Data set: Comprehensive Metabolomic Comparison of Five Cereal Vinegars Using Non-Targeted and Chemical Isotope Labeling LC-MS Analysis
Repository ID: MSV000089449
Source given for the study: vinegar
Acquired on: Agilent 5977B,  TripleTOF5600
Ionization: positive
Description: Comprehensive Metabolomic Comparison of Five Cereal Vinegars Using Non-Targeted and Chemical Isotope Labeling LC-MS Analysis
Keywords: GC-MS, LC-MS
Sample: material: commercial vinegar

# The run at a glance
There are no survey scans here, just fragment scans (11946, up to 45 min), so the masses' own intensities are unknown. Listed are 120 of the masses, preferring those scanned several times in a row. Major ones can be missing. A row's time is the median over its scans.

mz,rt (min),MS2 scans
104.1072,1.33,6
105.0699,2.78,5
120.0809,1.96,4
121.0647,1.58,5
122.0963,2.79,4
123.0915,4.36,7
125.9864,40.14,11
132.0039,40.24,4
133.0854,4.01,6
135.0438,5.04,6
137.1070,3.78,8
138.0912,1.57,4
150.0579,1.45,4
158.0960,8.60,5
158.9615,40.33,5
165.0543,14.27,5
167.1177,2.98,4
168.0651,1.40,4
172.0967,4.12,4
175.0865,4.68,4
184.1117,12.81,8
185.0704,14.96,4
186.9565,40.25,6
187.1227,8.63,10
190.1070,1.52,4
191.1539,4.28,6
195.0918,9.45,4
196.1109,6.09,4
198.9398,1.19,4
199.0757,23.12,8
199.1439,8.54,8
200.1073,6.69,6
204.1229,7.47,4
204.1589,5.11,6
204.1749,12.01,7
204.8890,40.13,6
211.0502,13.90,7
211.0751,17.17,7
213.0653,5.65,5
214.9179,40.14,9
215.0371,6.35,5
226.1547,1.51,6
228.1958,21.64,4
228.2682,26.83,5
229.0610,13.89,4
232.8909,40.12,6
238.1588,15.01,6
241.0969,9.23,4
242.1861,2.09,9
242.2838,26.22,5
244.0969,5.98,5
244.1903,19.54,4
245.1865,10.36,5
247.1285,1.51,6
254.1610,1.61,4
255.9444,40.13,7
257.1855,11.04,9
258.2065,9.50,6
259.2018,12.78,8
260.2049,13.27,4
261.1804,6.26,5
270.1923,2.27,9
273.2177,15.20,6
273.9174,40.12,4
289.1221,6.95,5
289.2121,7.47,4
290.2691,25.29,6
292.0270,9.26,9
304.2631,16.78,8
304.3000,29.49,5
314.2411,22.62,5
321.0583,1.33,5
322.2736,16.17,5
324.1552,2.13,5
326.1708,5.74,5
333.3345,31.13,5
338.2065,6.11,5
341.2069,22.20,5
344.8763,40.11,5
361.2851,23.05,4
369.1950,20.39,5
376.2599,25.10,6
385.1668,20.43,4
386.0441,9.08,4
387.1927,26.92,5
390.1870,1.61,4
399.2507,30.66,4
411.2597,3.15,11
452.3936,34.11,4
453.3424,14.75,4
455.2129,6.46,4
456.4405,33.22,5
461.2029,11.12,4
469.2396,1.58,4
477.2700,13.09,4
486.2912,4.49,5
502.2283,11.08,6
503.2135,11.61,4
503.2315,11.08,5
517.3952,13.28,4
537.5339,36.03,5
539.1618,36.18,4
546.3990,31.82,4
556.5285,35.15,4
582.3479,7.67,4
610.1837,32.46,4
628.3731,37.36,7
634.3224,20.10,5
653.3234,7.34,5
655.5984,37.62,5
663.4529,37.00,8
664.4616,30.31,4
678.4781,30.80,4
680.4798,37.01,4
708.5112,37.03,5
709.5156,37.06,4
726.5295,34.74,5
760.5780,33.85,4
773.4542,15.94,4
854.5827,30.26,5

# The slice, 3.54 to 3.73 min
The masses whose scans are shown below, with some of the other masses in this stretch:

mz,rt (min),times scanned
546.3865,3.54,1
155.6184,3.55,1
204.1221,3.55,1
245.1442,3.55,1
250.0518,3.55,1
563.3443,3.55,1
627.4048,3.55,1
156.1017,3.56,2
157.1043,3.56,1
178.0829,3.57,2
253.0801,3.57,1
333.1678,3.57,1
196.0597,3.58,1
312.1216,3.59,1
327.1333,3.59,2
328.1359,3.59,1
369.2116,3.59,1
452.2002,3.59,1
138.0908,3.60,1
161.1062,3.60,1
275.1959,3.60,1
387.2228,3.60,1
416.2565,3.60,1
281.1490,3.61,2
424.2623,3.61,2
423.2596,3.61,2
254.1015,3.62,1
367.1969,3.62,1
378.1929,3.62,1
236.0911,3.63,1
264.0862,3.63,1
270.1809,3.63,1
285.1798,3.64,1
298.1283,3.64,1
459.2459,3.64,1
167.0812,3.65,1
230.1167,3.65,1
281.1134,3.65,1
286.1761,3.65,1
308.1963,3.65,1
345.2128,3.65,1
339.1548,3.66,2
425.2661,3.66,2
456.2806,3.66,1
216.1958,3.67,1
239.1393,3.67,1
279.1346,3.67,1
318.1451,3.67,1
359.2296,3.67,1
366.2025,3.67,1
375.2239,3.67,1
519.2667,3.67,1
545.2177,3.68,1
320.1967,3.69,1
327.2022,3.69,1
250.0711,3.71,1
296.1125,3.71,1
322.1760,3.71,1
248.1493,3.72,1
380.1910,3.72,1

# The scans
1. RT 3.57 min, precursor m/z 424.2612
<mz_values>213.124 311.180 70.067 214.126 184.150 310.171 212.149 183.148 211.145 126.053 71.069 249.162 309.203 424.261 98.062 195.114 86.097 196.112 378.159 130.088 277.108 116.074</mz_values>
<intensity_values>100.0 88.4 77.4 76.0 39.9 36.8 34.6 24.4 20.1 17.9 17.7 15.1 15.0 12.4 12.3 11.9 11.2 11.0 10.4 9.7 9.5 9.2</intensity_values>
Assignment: Tentative composition C21H35N4O5+. The selected precursor is its M+1 isotope peak.

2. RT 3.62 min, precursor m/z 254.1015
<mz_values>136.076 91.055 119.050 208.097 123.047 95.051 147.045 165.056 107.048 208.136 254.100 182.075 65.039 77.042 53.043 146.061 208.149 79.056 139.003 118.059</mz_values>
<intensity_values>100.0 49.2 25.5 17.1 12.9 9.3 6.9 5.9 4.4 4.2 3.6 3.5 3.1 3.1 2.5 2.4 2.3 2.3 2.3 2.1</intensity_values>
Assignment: Fragment formulas: 208.097 C11H14NO3+, 165.056 C9H9O3+, 147.045 C9H7O2+, 136.076 C8H10NO+, 119.050 C8H7O+, 91.055 C7H7+. Tentatively N-Lactoyl-tyrosine (N-Lac-Tyr), CC(O)C(=O)NC(Cc1ccc(O)cc1)C(=O)O (C12H15NO5, [M+H]+). (p = 0.65). Likely class: Carboxylic acids and derivatives.
Chance of each structure for C12H15NO5 [M+H]+:
0.65 N-Lactoyl-tyrosine (N-Lac-Tyr), CC(O)C(=O)NC(Cc1ccc(O)cc1)C(=O)O
0.35 other

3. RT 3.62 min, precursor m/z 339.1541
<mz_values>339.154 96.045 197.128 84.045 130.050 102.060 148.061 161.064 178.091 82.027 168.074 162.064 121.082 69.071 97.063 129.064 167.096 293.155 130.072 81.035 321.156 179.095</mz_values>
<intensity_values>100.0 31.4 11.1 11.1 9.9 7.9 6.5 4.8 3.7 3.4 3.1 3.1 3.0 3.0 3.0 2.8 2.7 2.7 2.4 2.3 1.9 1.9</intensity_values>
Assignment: Fragment formulas: 197.128 C10H17N2O2+, 96.045 C5H6NO+, 84.045 C4H6NO+. Tentative composition C16H23N2O6+. (p = 0.57).
Chance of each structure for C16H22N2O6 [M+H]+:
0.13 COC(=O)C(CCC(=O)Oc1ccccn1)NC(=O)OC(C)(C)C
0.11 Pyriferine b, C=C1CCC(OC)C(=O)C1=C(O)C1(C)NC(=O)CCC(N)C(=O)O1
0.76 other

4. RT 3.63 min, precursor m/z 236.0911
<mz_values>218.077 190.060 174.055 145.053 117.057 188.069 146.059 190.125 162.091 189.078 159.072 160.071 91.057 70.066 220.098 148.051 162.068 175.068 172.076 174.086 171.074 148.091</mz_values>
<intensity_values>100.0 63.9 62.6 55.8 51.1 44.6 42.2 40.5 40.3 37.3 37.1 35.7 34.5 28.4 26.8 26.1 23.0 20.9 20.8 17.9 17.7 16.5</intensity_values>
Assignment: Tentative composition C12H14NO4+.

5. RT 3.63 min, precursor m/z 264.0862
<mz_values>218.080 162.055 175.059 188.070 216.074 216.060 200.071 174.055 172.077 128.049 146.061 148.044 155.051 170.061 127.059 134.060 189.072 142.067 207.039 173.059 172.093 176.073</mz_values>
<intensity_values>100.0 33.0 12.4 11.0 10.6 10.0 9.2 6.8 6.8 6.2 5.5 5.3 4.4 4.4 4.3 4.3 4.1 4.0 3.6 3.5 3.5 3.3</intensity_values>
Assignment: Assigned ions: 200.071 C12H10NO2+, 174.055 C10H8NO2+, 172.077 C11H10NO+, 162.055 C9H8NO2+. Ion C13H14NO5+, likely [M+H]+ of C13H13NO5; structure open.

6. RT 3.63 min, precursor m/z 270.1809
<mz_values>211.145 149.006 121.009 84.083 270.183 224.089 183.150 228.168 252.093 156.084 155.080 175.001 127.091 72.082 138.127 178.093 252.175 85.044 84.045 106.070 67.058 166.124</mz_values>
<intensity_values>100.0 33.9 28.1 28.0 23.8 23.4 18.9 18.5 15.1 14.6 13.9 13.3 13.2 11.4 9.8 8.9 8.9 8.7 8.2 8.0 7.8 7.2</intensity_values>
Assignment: Fragment formulas: 211.145 C11H19N2O2+, 183.150 C10H19N2O+, 166.124 C10H16NO+, 138.127 C9H16N+, 84.045 C4H6NO+, 72.082 C4H10N+. Tentative composition C13H24N3O3+.

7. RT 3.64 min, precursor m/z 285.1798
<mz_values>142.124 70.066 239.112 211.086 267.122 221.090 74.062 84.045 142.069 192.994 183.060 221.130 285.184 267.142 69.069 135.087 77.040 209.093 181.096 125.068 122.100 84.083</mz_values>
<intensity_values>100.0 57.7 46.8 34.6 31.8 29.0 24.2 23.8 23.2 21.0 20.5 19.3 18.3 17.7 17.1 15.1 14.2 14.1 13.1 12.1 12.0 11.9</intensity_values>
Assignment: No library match. Formula: undetermined. Fragments with one fitting formula: 142.124 C8H16NO+, 84.045 C4H6NO+, 77.040 C6H5+, 70.066 C4H8N+.

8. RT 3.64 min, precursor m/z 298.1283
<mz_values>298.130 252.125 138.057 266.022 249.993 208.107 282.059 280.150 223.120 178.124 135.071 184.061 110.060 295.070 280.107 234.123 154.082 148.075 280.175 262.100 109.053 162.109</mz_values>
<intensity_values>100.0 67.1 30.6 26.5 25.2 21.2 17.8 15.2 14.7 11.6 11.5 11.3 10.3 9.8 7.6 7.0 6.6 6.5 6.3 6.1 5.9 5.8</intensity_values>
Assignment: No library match. Formula: undetermined. Losses from the precursor: CH2O2 to 252.125.

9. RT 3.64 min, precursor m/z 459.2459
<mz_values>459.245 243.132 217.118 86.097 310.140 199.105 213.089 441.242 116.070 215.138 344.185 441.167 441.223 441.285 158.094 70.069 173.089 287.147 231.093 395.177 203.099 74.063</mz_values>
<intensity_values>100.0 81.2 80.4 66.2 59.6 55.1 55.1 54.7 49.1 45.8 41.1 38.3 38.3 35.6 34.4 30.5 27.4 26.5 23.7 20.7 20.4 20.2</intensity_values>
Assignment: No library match. Formula: undetermined. Fragments with one fitting formula: 116.070 C5H10NO2+, 86.097 C5H12N+.

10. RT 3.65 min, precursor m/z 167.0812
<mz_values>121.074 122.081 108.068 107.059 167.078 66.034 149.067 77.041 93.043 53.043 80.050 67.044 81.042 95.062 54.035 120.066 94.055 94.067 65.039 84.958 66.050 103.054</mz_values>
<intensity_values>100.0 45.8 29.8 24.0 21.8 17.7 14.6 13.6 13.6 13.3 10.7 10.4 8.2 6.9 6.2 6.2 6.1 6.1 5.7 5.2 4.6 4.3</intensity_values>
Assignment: Tentative composition C8H11N2O2+. The call may need more than this one scan.

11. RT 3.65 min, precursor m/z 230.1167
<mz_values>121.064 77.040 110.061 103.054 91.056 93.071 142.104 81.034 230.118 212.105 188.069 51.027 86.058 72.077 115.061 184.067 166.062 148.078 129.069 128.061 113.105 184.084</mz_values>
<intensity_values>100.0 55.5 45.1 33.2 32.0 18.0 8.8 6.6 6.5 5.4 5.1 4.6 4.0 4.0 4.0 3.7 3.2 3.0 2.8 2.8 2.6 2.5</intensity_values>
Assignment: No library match. Formula: undetermined. Fragments with one fitting formula: 93.071 C7H9+, 81.034 C5H5O+.

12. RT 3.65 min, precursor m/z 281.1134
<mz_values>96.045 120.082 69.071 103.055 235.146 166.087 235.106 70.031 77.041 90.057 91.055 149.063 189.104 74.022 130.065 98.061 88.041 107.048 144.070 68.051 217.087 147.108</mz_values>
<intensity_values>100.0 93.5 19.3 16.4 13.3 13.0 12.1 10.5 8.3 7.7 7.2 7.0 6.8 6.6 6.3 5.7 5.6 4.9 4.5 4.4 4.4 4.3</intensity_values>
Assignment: Peaks explained: 120.082 C8H10N+, 96.045 C5H6NO+. Likely Asp-Phe, NC(CC(=O)O)C(=O)NC(Cc1ccccc1)C(=O)O or a close isomer (C13H16N2O5, [M+H]+). (p = 0.86).
Chance of each structure for C13H16N2O5 [M+H]+:
0.45 Asp-Phe, NC(CC(=O)O)C(=O)NC(Cc1ccccc1)C(=O)O
0.15 beta-aspartyl-phenylalanine, NC(CC(=O)NC(Cc1ccccc1)C(=O)O)C(=O)O
0.40 other

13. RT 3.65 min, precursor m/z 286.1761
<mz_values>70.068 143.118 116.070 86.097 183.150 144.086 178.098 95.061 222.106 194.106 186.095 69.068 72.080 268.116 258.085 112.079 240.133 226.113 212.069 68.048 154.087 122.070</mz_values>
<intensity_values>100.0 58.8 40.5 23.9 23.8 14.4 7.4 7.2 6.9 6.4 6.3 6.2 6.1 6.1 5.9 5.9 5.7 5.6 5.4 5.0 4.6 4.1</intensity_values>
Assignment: Fragment formulas: 143.118 C7H15N2O+, 116.070 C5H10NO2+. Ion C13H24N3O4+, likely [M+H]+ of C13H23N3O4; structure open. (p = 0.95). Likely class: Carboxylic acids and derivatives.
Chance of each structure for C13H23N3O4 [M+H]+:
0.13 CC(C)CC(N)C(=O)NCC(=O)N1CCCC1C(=O)O
0.10 Gly-Leu-Pro, CC(C)CC(NC(=O)CN)C(=O)N1CCCC1C(=O)O
0.08 Pro-Gly-Ile, CCC(C)C(NC(=O)CNC(=O)C1CCCN1)C(=O)O
0.07 Gly-Ile-Pro, CCC(C)C(NC(=O)CN)C(=O)N1CCCC1C(=O)O
0.05 Pro-Ile-Gly, CCC(C)C(NC(=O)C1CCCN1)C(=O)NCC(=O)O
0.57 other

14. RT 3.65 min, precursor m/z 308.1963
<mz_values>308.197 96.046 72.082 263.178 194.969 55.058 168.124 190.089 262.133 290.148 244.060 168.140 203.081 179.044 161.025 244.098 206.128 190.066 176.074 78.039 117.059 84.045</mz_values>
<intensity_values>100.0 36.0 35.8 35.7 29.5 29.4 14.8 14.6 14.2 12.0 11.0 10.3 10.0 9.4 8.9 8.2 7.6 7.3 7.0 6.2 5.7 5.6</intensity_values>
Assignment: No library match. Formula: undetermined. Fragments with one fitting formula: 84.045 C4H6NO+, 72.082 C4H10N+.

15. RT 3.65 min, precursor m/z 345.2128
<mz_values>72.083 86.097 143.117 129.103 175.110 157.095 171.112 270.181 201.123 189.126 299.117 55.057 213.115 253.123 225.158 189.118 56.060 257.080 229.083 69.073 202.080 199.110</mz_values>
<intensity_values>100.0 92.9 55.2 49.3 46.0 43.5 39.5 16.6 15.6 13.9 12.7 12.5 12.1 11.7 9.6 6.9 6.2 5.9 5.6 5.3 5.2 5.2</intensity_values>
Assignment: Assigned product ions: 270.181 C13H24N3O3+, 201.123 C9H17N2O3+, 171.112 C8H15N2O2+, 143.117 C7H15N2O+, 129.103 C6H13N2O+, 86.097 C5H12N+. Ion C15H29N4O5+, likely [M+H]+ of C15H28N4O5; structure open. (p = 0.96). Likely class: Polypeptides.
Chance of each structure for C15H28N4O5 [M+H]+:
0.07 CCC(C)C(NC(=O)CN)C(=O)NC(C(=O)NCC(=O)O)C(C)C (in silico)
0.06 CCC(C)C(N)C(=O)NCC(=O)NC(C(=O)NCC(=O)O)C(C)C (in silico)
0.87 other

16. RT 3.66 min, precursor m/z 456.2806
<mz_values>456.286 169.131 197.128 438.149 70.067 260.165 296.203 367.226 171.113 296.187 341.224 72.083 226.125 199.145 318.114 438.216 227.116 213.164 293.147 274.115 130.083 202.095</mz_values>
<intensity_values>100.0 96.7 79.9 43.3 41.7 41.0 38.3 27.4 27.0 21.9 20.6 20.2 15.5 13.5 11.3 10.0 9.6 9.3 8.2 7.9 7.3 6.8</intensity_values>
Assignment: Ion C21H38N5O6+, likely [M+H]+ of C21H37N5O6; structure open. (p = 0.87) Likely class: Polypeptides. This scan alone may not settle the call.

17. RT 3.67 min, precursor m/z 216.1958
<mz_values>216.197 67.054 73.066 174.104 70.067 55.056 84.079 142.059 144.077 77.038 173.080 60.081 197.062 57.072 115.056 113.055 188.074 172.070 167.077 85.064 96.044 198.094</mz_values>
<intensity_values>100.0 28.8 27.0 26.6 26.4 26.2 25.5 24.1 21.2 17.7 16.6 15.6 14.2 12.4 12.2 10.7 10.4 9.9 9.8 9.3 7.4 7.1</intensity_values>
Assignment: Peaks explained: 77.038 C6H5+, 73.066 C4H9O+, 67.054 C5H7+, 60.081 C3H10N+. Composition C12H26NO2+; not identified further.

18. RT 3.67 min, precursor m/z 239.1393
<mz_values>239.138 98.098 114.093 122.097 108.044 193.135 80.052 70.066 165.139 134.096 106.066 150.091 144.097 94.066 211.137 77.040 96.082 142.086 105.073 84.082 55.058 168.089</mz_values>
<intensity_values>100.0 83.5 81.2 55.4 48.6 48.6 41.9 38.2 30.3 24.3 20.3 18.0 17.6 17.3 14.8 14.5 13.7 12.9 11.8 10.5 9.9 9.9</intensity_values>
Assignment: Peaks explained: 114.093 C6H12NO+, 98.098 C6H12N+. Ion C12H19N2O3+, likely [M+H]+ of C12H18N2O3; structure open. (p = 0.94)

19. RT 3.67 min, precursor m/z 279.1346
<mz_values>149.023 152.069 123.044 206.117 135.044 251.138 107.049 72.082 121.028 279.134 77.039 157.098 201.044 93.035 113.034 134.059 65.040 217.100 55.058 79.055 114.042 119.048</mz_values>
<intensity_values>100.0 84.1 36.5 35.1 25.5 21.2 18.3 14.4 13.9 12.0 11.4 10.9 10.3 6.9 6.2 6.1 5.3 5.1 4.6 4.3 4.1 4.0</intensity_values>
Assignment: Fragments: 206.117 C12H16NO2+, 149.023 C8H5O3+, 123.044 C7H7O2+. Composition C14H19N2O4+; not identified further. (p = 1.00) Likely class: Carboxylic acids and derivatives.

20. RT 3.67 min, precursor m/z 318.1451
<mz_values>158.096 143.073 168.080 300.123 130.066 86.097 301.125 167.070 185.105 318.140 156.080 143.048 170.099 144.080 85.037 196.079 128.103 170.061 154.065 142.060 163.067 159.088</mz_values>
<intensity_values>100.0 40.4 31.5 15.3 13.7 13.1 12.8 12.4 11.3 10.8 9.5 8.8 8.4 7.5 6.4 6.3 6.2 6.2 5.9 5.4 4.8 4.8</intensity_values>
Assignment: Peaks explained: 168.080 C12H10N+, 130.066 C9H8N+. Ion C16H20N3O4+, likely [M+H]+ of C16H19N3O4; structure open.

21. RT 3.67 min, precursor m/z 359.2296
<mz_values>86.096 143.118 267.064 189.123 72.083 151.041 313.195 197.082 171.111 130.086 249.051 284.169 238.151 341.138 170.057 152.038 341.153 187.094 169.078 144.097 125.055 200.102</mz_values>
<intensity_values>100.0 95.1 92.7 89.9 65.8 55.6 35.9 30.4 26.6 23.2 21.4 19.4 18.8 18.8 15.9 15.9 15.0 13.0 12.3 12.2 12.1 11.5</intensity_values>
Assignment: Tentative composition C16H31N4O5+. The call may need more than this one scan. (p = 0.72).
Chance of each structure for C16H30N4O5 [M+H]+:
0.10 Gln-Val-Leu, CC(C)CC(NC(=O)C(NC(=O)C(N)CCC(N)=O)C(C)C)C(=O)O
0.90 other

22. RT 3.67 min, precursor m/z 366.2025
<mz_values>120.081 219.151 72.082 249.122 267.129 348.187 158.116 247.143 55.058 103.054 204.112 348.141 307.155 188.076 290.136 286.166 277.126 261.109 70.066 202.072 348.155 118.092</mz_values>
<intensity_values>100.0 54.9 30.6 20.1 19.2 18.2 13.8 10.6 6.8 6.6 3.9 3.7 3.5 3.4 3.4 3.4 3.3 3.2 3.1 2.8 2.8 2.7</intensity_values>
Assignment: Fragments: 249.122 C13H17N2O3+, 247.143 C14H19N2O2+, 219.151 C13H19N2O+, 120.081 C8H10N+, 103.054 C8H7+. Ion C18H28N3O5+, likely [M+H]+ of C18H27N3O5; structure open. (p = 0.94) Likely class: Polypeptides.

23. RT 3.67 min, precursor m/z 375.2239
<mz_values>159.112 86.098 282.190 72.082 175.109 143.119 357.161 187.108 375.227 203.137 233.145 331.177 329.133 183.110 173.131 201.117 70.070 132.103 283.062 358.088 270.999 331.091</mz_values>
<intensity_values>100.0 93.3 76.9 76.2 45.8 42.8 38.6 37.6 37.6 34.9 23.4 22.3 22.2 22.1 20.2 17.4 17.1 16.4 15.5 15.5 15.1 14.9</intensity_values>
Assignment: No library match. Formula: undetermined. Fragments with one fitting formula: 143.119 C7H15N2O+, 132.103 C6H14NO2+.

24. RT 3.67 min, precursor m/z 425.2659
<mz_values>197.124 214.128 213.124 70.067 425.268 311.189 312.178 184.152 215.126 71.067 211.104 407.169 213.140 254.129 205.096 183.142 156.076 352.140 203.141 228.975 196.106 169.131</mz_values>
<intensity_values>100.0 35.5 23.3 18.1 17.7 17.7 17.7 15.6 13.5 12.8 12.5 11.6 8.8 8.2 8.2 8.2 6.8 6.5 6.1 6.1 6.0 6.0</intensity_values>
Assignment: Ion C21H35N4O5+, likely [M+H]+ of C21H34N4O5; structure open. The selected precursor is its M+2 isotope peak. (p = 0.81)

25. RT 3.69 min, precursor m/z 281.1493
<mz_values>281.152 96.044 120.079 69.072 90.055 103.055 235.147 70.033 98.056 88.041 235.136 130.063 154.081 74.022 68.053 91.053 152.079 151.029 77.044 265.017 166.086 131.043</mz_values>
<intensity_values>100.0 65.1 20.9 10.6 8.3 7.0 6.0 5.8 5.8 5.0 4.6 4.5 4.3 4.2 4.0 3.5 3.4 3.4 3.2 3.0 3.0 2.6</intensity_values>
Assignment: Tentative composition C14H21N2O4+. This ion alone may not settle the call. (p = 0.85)

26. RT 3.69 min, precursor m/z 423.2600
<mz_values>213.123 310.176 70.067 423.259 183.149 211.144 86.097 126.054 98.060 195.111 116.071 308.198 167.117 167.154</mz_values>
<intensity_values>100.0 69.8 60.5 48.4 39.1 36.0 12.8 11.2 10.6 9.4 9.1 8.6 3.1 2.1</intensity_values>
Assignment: Fragments: 310.176 C15H24N3O4+, 213.123 C10H17N2O3+, 183.149 C10H19N2O+. Ion C21H35N4O5+, likely [M+H]+ of C21H34N4O5; structure open. (p = 0.98). Likely class: Polypeptides.
Chance of each structure for C21H34N4O5 [M+H]+:
0.12 CC(C)CC(N)C(=O)N1CCCC1C(=O)N1CCCC1C(=O)N1CCCC1C(=O)O (in silico)
0.09 CCC(C)C(N)C(=O)N1CCCC1C(=O)N1CCCC1C(=O)N1CCCC1C(=O)O (in silico)
0.79 other

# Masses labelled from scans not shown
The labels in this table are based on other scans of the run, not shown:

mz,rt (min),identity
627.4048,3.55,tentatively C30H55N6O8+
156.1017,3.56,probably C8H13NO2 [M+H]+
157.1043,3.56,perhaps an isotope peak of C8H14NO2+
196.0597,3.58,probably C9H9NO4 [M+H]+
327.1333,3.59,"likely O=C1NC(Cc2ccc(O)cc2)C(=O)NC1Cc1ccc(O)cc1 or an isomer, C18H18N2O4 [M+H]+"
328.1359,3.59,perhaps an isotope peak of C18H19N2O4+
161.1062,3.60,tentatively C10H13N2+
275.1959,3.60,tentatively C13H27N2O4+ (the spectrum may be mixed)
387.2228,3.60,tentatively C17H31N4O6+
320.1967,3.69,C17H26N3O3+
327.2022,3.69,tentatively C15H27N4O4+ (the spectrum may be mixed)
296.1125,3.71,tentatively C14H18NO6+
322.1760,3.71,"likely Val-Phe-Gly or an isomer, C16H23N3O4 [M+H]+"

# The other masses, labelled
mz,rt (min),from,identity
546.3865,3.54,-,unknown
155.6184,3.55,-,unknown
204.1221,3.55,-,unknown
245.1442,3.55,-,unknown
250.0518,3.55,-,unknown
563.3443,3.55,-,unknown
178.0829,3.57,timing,probably [M+Na]+ of the molecule that gives 156.1017 (C8H13NO2)
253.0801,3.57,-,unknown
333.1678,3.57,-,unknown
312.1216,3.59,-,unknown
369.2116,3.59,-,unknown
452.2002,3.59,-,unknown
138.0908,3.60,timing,probably [M+H-H2O]+ of the molecule that gives 156.1017 (C8H13NO2)
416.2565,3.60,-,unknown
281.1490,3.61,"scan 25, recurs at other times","tentatively C14H21N2O4+ (perhaps background, or a peak's tail)"
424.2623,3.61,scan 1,perhaps an isotope peak of C21H35N4O5+
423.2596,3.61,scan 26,probably C21H34N4O5 [M+H]+
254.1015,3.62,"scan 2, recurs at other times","tentatively N-Lactoyl-tyrosine (N-Lac-Tyr), C12H15NO5 [M+H]+ (perhaps background, or a peak's tail)"
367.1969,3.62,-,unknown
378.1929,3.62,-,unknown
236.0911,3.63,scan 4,tentatively C12H14NO4+
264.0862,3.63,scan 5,probably C13H13NO5 [M+H]+
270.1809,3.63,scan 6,tentatively C13H24N3O3+
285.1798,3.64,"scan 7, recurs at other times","unknown (perhaps background, or a peak's tail)"
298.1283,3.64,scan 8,unknown
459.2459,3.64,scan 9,unknown
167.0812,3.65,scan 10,tentatively C8H11N2O2+
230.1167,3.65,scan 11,unknown
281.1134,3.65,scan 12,"likely Asp-Phe or an isomer, C13H16N2O5 [M+H]+"
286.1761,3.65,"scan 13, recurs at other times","probably C13H23N3O4 [M+H]+ (perhaps background, or a peak's tail)"
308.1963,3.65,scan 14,unknown
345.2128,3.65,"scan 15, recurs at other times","probably C15H28N4O5 [M+H]+ (perhaps background, or a peak's tail)"
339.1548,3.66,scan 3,tentatively C16H23N2O6+
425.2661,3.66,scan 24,perhaps an isotope peak of C21H35N4O5+
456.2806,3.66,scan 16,probably C21H37N5O6 [M+H]+
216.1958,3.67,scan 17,probably C12H26NO2+
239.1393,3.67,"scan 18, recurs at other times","probably C12H18N2O3 [M+H]+ (perhaps background, or a peak's tail)"
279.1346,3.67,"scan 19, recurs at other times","C14H19N2O4+ (perhaps background, or a peak's tail)"
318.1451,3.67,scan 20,probably C16H19N3O4 [M+H]+
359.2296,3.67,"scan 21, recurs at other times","tentatively C16H31N4O5+ (perhaps background, or a peak's tail)"
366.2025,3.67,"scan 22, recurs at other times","probably C18H27N3O5 [M+H]+ (perhaps background, or a peak's tail)"
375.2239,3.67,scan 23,unknown
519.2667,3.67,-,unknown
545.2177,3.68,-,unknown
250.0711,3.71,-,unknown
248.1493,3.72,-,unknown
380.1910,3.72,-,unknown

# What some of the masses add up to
- At 3.56 min, 3 masses probably come from one molecule, C8H13NO2: 156.1017 [M+H]+, 178.0829 [M+Na]+ and 138.0908 [M+H-H2O]+.